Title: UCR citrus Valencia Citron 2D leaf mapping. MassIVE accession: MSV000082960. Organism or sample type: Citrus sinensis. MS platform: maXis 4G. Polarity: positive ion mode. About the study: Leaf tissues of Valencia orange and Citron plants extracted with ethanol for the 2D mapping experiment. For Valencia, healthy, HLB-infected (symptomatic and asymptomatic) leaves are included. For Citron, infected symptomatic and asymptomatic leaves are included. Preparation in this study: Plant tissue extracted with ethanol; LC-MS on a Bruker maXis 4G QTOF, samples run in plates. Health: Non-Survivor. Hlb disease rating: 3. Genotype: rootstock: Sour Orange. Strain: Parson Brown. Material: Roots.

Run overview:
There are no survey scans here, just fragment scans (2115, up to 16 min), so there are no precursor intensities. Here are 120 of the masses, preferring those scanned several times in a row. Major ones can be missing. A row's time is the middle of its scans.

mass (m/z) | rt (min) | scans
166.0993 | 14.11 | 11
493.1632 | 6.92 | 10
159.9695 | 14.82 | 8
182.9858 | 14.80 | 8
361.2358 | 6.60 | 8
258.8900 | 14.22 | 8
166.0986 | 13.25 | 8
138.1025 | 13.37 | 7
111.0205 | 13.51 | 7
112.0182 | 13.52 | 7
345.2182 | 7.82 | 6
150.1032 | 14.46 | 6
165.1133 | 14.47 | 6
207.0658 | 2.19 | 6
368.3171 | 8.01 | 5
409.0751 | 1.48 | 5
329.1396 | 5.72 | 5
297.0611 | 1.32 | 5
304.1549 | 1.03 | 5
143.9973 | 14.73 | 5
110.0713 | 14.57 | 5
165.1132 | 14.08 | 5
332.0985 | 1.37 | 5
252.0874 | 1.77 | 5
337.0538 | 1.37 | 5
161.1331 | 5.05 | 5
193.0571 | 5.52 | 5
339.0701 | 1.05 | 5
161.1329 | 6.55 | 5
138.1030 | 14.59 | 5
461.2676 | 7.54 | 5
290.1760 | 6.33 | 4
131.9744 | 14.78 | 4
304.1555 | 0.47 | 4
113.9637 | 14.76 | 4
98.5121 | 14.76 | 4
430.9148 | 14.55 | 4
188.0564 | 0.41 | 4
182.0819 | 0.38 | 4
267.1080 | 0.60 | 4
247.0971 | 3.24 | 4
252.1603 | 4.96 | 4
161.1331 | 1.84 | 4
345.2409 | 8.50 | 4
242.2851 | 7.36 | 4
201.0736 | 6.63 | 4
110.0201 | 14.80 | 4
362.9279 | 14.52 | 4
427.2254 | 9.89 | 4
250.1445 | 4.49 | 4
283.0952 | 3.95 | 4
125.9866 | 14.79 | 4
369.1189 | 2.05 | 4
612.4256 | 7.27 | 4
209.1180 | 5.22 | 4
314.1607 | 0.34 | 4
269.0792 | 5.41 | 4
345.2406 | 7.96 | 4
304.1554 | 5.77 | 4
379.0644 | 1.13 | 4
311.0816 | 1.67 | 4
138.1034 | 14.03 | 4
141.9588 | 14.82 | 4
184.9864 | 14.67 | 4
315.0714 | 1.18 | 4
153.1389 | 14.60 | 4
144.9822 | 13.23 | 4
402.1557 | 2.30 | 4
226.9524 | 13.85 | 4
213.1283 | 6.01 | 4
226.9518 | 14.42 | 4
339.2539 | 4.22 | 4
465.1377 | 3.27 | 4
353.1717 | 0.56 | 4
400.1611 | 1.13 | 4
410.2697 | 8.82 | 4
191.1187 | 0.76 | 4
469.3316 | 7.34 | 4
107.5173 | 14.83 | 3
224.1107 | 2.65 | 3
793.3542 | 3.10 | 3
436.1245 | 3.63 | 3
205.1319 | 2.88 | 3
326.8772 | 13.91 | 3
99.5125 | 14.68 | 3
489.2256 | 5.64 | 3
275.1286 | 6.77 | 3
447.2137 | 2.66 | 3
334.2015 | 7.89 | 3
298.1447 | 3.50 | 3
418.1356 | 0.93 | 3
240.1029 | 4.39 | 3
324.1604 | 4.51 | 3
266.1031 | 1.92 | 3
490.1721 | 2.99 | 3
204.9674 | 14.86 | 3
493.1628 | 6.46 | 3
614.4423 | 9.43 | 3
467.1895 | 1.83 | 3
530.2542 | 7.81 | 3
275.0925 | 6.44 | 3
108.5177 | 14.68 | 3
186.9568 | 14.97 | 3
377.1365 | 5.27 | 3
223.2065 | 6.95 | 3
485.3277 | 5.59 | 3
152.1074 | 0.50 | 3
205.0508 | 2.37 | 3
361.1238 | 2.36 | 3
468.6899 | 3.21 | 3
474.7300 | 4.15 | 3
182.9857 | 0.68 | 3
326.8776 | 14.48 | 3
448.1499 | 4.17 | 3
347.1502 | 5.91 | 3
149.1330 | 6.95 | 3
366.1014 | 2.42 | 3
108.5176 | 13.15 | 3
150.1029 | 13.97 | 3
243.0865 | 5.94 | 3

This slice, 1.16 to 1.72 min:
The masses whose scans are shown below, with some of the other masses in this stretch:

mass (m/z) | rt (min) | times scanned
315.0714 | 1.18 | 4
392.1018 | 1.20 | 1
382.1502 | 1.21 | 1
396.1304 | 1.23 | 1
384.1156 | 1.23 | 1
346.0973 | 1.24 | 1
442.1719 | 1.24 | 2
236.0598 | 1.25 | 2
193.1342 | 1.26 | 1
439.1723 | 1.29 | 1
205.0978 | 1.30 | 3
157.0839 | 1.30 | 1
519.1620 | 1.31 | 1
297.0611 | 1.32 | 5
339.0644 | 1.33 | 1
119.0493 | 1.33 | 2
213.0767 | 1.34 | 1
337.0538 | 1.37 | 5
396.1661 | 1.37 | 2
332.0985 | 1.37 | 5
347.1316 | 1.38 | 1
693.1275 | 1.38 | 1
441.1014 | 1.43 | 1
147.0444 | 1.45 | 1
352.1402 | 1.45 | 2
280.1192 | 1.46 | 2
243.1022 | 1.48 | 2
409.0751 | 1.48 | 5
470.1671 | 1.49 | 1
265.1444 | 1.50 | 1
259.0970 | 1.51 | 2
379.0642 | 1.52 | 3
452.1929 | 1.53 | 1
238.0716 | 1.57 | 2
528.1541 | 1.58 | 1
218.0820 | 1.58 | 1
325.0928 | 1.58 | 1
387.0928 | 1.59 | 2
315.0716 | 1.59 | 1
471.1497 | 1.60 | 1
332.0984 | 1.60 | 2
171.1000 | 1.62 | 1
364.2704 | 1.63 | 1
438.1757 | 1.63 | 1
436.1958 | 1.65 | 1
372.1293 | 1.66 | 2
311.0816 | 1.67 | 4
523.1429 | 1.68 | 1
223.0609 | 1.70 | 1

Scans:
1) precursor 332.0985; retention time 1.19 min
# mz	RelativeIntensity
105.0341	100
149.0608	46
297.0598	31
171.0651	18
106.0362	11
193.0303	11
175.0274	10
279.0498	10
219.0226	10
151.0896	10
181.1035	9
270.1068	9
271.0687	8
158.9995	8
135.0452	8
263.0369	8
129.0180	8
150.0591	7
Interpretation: Likely formula C13H14O9 ([M+NH4]+, ion C13H18NO9+). A better scan would help confirm this. Estimated probability 0.93.
Candidates for C13H14O9 [M+NH4]+, with the chance of each: 2-benzoyloxy-3,4,5-trihydroxyhexanedioic acid, O=C(OC(C(=O)O)C(O)C(O)C(O)C(=O)O)c1ccccc1 0.45; O=C(OC(C(O)C(=O)O)C(O)C(O)C(=O)O)c1ccccc1 (in silico) 0.04; not listed 0.51
Peak assignments: 297.0598: C13H13O8+; 279.0498: C13H11O7+; 171.0651: C8H11O4+; 149.0608: C9H9O2+; 135.0452: C8H7O2+; 129.0180: C5H5O4+; 105.0341: C7H5O+

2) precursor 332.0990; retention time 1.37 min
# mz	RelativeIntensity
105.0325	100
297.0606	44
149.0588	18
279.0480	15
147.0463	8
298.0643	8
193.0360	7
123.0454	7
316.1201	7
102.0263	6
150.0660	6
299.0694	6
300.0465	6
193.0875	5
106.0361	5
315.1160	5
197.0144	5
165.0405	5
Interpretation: Likely formula C13H14O9 ([M+NH4]+, ion C13H18NO9+). Estimated probability 0.91.
Candidates for C13H14O9 [M+NH4]+, with the chance of each: 2-benzoyloxy-3,4,5-trihydroxyhexanedioic acid, O=C(OC(C(=O)O)C(O)C(O)C(O)C(=O)O)c1ccccc1 0.50; O=C(OC(C(O)C(=O)O)C(O)C(O)C(=O)O)c1ccccc1 (in silico) 0.04; not listed 0.46
Peak assignments: 297.0606: C13H13O8+; 279.0480: C13H11O7+; 193.0875: C11H13O3+; 165.0405: C5H9O6+; 149.0588: C9H9O2+; 123.0454: C7H7O2+; 105.0325: C7H5O+

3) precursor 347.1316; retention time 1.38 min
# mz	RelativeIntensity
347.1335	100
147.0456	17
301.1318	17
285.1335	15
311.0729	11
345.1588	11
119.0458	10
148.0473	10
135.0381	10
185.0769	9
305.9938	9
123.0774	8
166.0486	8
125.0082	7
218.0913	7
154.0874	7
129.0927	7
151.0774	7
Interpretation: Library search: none. No formula scored well. Neutral losses: C6H10O5 to 185.0769. Small ions: 154.0874 C8H12NO2+.

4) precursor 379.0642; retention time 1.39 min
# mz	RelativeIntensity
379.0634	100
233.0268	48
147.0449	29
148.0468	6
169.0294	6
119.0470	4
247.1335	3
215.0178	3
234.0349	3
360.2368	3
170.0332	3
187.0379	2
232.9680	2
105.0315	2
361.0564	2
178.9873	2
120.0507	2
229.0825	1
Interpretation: [M+Na]+ of C15H16O10; best candidate, uncertain: Coumaroyl + C6H9O8, O=C(C=Cc1ccc(O)cc1)OC(C(=O)O)C(O)C(O)C(O)C(=O)O. Estimated probability 0.63.
Candidates for C15H16O10 [M+Na]+, with the chance of each: Coumaroyl + C6H9O8, O=C(C=Cc1ccc(O)cc1)OC(C(=O)O)C(O)C(O)C(O)C(=O)O 0.63; not listed 0.37
Peak assignments: 379.0634: C15H16NaO10+ precursor; 147.0449: C9H7O2+; 119.0470: C6H8NaO+; 105.0315: C5H6NaO+

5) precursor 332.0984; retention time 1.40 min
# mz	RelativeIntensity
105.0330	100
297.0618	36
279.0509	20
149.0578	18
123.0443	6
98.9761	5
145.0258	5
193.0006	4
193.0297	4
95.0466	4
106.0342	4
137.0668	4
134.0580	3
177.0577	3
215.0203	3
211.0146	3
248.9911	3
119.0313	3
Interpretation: Likely formula C13H14O9 ([M+NH4]+, ion C13H18NO9+). Estimated probability 0.93.
Candidates for C13H14O9 [M+NH4]+, with the chance of each: 2-benzoyloxy-3,4,5-trihydroxyhexanedioic acid, O=C(OC(C(=O)O)C(O)C(O)C(O)C(=O)O)c1ccccc1 0.50; O=C(OC(C(O)C(=O)O)C(O)C(O)C(=O)O)c1ccccc1 (in silico) 0.04; not listed 0.46
Peak assignments: 297.0618: C13H13O8+; 279.0509: C13H11O7+; 123.0443: C7H7O2+; 105.0330: C7H5O+

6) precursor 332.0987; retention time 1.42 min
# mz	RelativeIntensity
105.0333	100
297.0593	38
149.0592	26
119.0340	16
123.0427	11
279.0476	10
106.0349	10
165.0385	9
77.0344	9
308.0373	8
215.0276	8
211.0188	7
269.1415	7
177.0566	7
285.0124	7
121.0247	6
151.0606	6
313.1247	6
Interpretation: Likely formula C13H14O9 ([M+NH4]+, ion C13H18NO9+). A better scan would help confirm this. Estimated probability 0.93.
Candidates for C13H14O9 [M+NH4]+, with the chance of each: 2-benzoyloxy-3,4,5-trihydroxyhexanedioic acid, O=C(OC(C(=O)O)C(O)C(O)C(O)C(=O)O)c1ccccc1 0.45; O=C(OC(C(O)C(=O)O)C(O)C(O)C(=O)O)c1ccccc1 (in silico) 0.04; not listed 0.51
Peak assignments: 297.0593: C13H13O8+; 279.0476: C13H11O7+; 165.0385: C5H9O6+; 151.0606: C5H11O5+; 149.0592: C9H9O2+; 123.0427: C7H7O2+; 119.0340: C4H7O4+; 105.0333: C7H5O+

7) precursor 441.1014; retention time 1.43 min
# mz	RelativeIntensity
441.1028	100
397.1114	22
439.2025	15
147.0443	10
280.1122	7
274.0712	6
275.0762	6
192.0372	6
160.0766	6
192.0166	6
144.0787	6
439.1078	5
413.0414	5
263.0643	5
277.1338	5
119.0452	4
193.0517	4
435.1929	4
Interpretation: Ion formula probably C17H22NaO12+. A better scan would help confirm this.

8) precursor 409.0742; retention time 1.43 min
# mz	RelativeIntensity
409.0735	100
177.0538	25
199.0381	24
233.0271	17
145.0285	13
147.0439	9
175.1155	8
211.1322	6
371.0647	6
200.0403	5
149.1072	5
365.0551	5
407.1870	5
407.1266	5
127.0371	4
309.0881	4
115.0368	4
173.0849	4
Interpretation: [M+Na]+ of C16H18O11, probably O-Feruloylgalactaric acid, COc1cc(C=CC(=O)OC(C(=O)O)C(O)C(O)C(O)C(=O)O)ccc1O. Estimated probability 0.80. Likely class: Organooxygen compounds. A better scan would help confirm this.
Candidates for C16H18O11 [M+Na]+, with the chance of each: O-Feruloylgalactaric acid, COc1cc(C=CC(=O)OC(C(=O)O)C(O)C(O)C(O)C(=O)O)ccc1O 0.80; not listed 0.20
Peak assignments: 409.0735: C16H18NaO11+ precursor; 177.0538: C10H9O3+ feruloyl acylium; 147.0439: C9H7O2+ coumaroyl acylium; 145.0285: C9H5O2+; 127.0371: C4H8NaO3+; 115.0368: C3H8NaO3+

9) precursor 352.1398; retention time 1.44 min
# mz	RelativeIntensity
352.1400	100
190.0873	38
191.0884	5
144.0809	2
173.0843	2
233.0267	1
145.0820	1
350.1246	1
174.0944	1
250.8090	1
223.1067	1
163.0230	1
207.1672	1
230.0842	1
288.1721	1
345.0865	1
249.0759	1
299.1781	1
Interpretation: Likely formula C17H21NO7 ([M+H]+, ion C17H22NO7+). Estimated probability 0.93.
Candidates for C17H21NO7 [M+H]+, with the chance of each: Cn1c(=O)cc(COC2OC(CO)C(O)C(O)C2O)c2ccccc21 (in silico) 0.09; Cn1c(COC2OC(CO)C(O)C(O)C2O)cc(=O)c2ccccc21 (in silico) 0.08; not listed 0.83
Peak assignments: 352.1400: C17H22NO7+ precursor; 190.0873: C11H12NO2+; 144.0809: C10H10N+

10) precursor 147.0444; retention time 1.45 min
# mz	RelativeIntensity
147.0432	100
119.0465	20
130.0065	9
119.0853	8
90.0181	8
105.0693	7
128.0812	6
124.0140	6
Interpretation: Composition C9H7O2+; not identified further. A better scan would help confirm this.

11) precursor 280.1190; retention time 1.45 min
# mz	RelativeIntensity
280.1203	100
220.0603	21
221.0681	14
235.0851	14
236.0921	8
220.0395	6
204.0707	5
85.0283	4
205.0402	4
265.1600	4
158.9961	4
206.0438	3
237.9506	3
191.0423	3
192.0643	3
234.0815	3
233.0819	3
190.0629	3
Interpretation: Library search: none. Candidate ion formulas, none certain: C14H18NO5+, score 0.57. If right, neutral C14H17NO5, [M+H]+. Under C14H18NO5+: fragments: 236.0921 C12H14NO4+, 233.0819 C13H13O4+, 220.0603 C11H10NO4+, 206.0438 C10H8NO4+, 192.0643 C10H10NO3+, 85.0283 C4H5O2+.

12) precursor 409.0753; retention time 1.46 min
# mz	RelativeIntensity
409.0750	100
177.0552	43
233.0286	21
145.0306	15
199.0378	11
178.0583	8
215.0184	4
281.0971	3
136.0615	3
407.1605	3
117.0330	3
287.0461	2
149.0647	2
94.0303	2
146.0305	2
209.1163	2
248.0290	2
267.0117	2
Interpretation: [M+Na]+ of C16H18O11, probably O-Feruloylgalactaric acid, COc1cc(C=CC(=O)OC(C(=O)O)C(O)C(O)C(O)C(=O)O)ccc1O. Estimated probability 0.82. Likely class: Organooxygen compounds.
Candidates for C16H18O11 [M+Na]+, with the chance of each: O-Feruloylgalactaric acid, COc1cc(C=CC(=O)OC(C(=O)O)C(O)C(O)C(O)C(=O)O)ccc1O 0.82; not listed 0.18
Peak assignments: 409.0750: C16H18NaO11+ precursor; 215.0184: C8H7O7+; 177.0552: C10H9O3+ feruloyl acylium; 117.0330: C8H5O+

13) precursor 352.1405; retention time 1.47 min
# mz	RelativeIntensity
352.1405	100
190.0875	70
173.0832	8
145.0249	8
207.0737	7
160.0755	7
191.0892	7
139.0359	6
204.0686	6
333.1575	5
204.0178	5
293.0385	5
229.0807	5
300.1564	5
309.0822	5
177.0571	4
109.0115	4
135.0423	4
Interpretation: Likely formula C17H21NO7 ([M+H]+, ion C17H22NO7+). A better scan would help confirm this. Estimated probability 0.89.
Candidates for C17H21NO7 [M+H]+, with the chance of each: Cn1c(=O)cc(COC2OC(CO)C(O)C(O)C2O)c2ccccc21 (in silico) 0.07; Cn1c(COC2OC(CO)C(O)C(O)C2O)cc(=O)c2ccccc21 (in silico) 0.06; not listed 0.87
Peak assignments: 352.1405: C17H22NO7+ precursor; 190.0875: C11H12NO2+; 160.0755: C10H10NO+

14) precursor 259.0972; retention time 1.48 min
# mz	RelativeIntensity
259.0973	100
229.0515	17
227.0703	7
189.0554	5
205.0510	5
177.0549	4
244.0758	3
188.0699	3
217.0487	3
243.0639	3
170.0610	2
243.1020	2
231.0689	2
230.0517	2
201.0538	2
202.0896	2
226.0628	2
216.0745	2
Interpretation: Likely formula C15H14O4 ([M+H]+, ion C15H15O4+).

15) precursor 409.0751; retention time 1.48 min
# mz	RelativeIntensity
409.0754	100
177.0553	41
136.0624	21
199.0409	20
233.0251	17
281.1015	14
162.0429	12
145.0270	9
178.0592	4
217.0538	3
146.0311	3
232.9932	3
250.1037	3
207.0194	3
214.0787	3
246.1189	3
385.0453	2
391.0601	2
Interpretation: [M+Na]+ of C16H18O11, probably O-Feruloylgalactaric acid, COc1cc(C=CC(=O)OC(C(=O)O)C(O)C(O)C(O)C(=O)O)ccc1O. Estimated probability 0.80. Likely class: Organooxygen compounds. A better scan would help confirm this.
Candidates for C16H18O11 [M+Na]+, with the chance of each: O-Feruloylgalactaric acid, COc1cc(C=CC(=O)OC(C(=O)O)C(O)C(O)C(O)C(=O)O)ccc1O 0.80; not listed 0.20
Peak assignments: 409.0754: C16H18NaO11+ precursor; 391.0601: C16H16NaO10+; 232.9932: C7H5O9+; 217.0538: C5H13O9+; 177.0553: C10H9O3+ feruloyl acylium

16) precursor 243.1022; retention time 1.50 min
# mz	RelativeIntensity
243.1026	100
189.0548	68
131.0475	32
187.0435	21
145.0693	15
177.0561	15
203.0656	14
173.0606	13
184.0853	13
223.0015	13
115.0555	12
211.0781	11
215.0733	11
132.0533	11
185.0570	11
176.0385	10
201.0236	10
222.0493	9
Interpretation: Composition C15H15O3+; not identified further.

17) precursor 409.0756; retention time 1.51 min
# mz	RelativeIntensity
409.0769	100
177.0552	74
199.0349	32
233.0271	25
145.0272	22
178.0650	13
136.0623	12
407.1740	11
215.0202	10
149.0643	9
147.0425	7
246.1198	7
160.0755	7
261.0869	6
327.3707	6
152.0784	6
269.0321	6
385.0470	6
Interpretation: [M+Na]+ of C16H18O11, probably O-Feruloylgalactaric acid, COc1cc(C=CC(=O)OC(C(=O)O)C(O)C(O)C(O)C(=O)O)ccc1O. Estimated probability 0.80. Likely class: Organooxygen compounds. A better scan would help confirm this.
Candidates for C16H18O11 [M+Na]+, with the chance of each: O-Feruloylgalactaric acid, COc1cc(C=CC(=O)OC(C(=O)O)C(O)C(O)C(O)C(=O)O)ccc1O 0.80; not listed 0.20
Peak assignments: 409.0769: C16H18NaO11+ precursor; 215.0202: C8H7O7+; 199.0349: C10H8NaO3+; 177.0552: C10H9O3+ feruloyl acylium

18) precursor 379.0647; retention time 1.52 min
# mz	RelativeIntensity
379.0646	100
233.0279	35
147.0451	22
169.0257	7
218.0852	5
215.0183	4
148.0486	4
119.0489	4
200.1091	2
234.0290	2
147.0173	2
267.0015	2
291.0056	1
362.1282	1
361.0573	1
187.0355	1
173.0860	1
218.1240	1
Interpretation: [M+Na]+ of C15H16O10; best candidate, uncertain: Coumaroyl + C6H9O8, O=C(C=Cc1ccc(O)cc1)OC(C(=O)O)C(O)C(O)C(O)C(=O)O. Estimated probability 0.64.
Candidates for C15H16O10 [M+Na]+, with the chance of each: Coumaroyl + C6H9O8, O=C(C=Cc1ccc(O)cc1)OC(C(=O)O)C(O)C(O)C(O)C(=O)O 0.64; not listed 0.36
Peak assignments: 379.0646: C15H16NaO10+ precursor; 215.0183: C8H7O7+; 169.0257: C9H6NaO2+; 147.0451: C9H7O2+; 119.0489: C8H7O+

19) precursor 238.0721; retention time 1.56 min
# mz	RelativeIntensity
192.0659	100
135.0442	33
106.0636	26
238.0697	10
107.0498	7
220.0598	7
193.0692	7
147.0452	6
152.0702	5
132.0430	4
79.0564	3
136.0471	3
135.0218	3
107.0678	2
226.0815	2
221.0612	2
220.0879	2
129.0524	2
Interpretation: [M+H]+ of C11H11NO5, probably 3-[[carboxy(phenyl)methyl]amino]-3-oxopropanoic acid, O=C(O)CC(=O)NC(C(=O)O)c1ccccc1. Estimated probability 0.71. Likely class: Carboxylic acids and derivatives.
Candidates for C11H11NO5 [M+H]+, with the chance of each: 3-[[carboxy(phenyl)methyl]amino]-3-oxopropanoic acid, O=C(O)CC(=O)NC(C(=O)O)c1ccccc1 0.71; not listed 0.29
Peak assignments: 238.0697: C11H12NO5+ precursor; 220.0598: C11H10NO4+; 192.0659: C10H10NO3+; 152.0702: C8H10NO2+ from *NC(C(=O)O)c1ccccc1; 147.0452: C9H7O2+; 135.0442: C8H7O2+ from *C(C(=O)O)c1ccccc1; 107.0498: C7H7O+; 106.0636: C7H8N+

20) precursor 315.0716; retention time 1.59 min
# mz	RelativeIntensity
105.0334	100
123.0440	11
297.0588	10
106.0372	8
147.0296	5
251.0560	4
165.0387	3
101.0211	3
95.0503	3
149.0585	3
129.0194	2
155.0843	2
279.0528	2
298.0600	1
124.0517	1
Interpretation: [M+H]+ of C13H14O9; best candidate, uncertain: 2-benzoyloxy-3,4,5-trihydroxyhexanedioic acid, O=C(OC(C(=O)O)C(O)C(O)C(O)C(=O)O)c1ccccc1. Estimated probability 0.65.
Candidates for C13H14O9 [M+H]+, with the chance of each: 2-benzoyloxy-3,4,5-trihydroxyhexanedioic acid, O=C(OC(C(=O)O)C(O)C(O)C(O)C(=O)O)c1ccccc1 0.65; not listed 0.35
Peak assignments: 297.0588: C13H13O8+; 147.0296: C5H7O5+; 123.0440: C7H7O2+; 105.0334: C7H5O+

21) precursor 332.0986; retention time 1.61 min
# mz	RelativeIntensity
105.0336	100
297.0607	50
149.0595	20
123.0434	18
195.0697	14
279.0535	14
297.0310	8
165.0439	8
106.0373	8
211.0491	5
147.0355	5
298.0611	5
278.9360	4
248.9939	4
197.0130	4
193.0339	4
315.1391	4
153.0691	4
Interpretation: Appears at about the same time as scan 20, and together they fit one molecule, C13H14O9, as [M+H]+ there and [M+NH4]+ here. So this ion is probably C13H18NO9+.
Candidates for C13H14O9 [M+NH4]+, with the chance of each: 2-benzoyloxy-3,4,5-trihydroxyhexanedioic acid, O=C(OC(C(=O)O)C(O)C(O)C(O)C(=O)O)c1ccccc1 0.28; not listed 0.72
Peak assignments: 297.0607: C13H13O8+; 149.0595: C9H9O2+; 123.0434: C7H7O2+; 105.0336: C7H5O+

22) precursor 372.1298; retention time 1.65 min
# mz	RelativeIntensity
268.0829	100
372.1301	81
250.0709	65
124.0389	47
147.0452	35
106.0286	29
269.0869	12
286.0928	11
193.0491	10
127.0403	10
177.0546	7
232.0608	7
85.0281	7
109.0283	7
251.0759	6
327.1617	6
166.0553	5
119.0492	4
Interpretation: Likely formula C16H21NO9 ([M+H]+, ion C16H22NO9+). Estimated probability 0.97.
Candidates for C16H21NO9 [M+H]+, with the chance of each: CC(C)(OC1OC(COC(=O)c2cccnc2)C(O)C(O)C1O)C(=O)O (in silico) 0.13; not listed 0.87
Peak assignments: 372.1301: C16H22NO9+ precursor; 286.0928: C12H16NO7+; 268.0829: C12H14NO6+; 250.0709: C12H12NO5+; 193.0491: C10H9O4+; 177.0546: C10H9O3+; 147.0452: C9H7O2+; 127.0403: C6H7O3+; 124.0389: C6H6NO2+; 119.0492: C8H7O+; 109.0283: C6H5O2+; 106.0286: C6H4NO+; 85.0281: C4H5O2+

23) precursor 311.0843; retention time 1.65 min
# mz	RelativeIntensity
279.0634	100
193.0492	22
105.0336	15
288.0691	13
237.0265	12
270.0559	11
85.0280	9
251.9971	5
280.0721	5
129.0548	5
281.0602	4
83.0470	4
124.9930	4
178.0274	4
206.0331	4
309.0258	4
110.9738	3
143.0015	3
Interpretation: Likely metal adduct ion. Estimated probability 0.61.

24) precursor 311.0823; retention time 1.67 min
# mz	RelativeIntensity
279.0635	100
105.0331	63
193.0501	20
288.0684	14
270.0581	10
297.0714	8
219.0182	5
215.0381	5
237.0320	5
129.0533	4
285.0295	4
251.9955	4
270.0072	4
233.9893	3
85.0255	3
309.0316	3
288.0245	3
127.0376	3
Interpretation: Likely metal adduct ion. Estimated probability 0.61.

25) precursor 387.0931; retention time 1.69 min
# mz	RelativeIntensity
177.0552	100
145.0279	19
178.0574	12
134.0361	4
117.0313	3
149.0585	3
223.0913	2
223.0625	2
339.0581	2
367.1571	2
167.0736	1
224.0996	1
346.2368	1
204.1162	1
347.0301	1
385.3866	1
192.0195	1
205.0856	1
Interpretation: Likely formula C16H18O11 ([M+H]+, ion C16H19O11+). Estimated probability 0.96.
Peak assignments: 177.0552: C10H9O3+; 145.0279: C9H5O2+

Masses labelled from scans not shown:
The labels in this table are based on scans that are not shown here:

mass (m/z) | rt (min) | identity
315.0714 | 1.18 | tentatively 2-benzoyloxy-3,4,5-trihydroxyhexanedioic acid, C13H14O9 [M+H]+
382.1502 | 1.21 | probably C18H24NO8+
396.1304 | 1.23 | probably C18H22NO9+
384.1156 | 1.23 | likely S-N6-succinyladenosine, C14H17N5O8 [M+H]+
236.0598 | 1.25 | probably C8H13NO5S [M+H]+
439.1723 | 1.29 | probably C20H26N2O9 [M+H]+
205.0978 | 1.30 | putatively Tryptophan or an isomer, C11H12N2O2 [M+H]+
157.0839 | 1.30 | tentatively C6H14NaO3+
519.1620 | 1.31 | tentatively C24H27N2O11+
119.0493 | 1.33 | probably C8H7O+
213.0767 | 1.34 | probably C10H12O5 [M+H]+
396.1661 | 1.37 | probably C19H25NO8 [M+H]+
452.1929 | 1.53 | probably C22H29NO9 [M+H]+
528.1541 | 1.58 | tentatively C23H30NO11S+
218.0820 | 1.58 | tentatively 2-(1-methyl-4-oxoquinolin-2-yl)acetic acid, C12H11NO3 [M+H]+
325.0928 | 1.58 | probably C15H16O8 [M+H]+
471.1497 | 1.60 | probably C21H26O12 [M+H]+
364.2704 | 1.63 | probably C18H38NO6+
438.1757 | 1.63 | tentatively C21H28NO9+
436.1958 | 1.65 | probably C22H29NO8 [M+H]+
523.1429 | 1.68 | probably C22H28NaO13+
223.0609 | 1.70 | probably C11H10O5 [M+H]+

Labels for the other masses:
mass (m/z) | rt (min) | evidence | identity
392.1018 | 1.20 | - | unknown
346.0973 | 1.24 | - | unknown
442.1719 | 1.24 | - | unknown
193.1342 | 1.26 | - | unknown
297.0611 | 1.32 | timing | probably [M+H-H2O]+ of the molecule that gives 332.0985 (C13H14O9)
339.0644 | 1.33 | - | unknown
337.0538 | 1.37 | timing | probably [M+Na]+ of the molecule that gives 332.0985 (C13H14O9)
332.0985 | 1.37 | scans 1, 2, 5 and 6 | probably C13H14O9 [M+NH4]+
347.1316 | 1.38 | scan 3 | unknown
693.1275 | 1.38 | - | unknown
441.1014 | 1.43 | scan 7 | tentatively C17H22NaO12+
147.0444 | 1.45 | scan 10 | probably C9H7O2+
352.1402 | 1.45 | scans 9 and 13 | probably C17H21NO7 [M+H]+
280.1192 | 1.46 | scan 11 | unknown
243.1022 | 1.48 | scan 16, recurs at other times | probably C15H15O3+ (perhaps background, or a peak's tail)
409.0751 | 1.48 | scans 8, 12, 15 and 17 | likely O-Feruloylgalactaric acid, C16H18O11 [M+Na]+
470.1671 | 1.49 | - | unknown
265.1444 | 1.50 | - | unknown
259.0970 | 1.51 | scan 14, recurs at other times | probably C15H14O4 [M+H]+ (perhaps background, or a peak's tail)
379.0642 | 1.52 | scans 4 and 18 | tentatively Coumaroyl + C6H9O8, C15H16O10 [M+Na]+
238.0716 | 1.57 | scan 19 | likely 3-[[carboxy(phenyl)methyl]amino]-3-oxopropanoic acid, C11H11NO5 [M+H]+
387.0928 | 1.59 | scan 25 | probably C16H18O11 [M+H]+
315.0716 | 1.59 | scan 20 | tentatively 2-benzoyloxy-3,4,5-trihydroxyhexanedioic acid, C13H14O9 [M+H]+
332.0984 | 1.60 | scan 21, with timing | probably [M+NH4]+ of the molecule that gives 315.0716 (C13H14O9)
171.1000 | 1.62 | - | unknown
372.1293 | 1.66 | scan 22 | probably C16H21NO9 [M+H]+
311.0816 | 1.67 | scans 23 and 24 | probably a metal adduct ion

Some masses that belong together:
- At 1.37 min, 3 masses probably come from one molecule, C13H14O9: 332.0985 [M+NH4]+, 337.0538 [M+Na]+ and 297.0611 [M+H-H2O]+.
- At 1.59 min, 2 masses probably come from one molecule, tentatively 2-benzoyloxy-3,4,5-trihydroxyhexanedioic acid (C13H14O9): 315.0716 [M+H]+ and 332.0984 [M+NH4]+.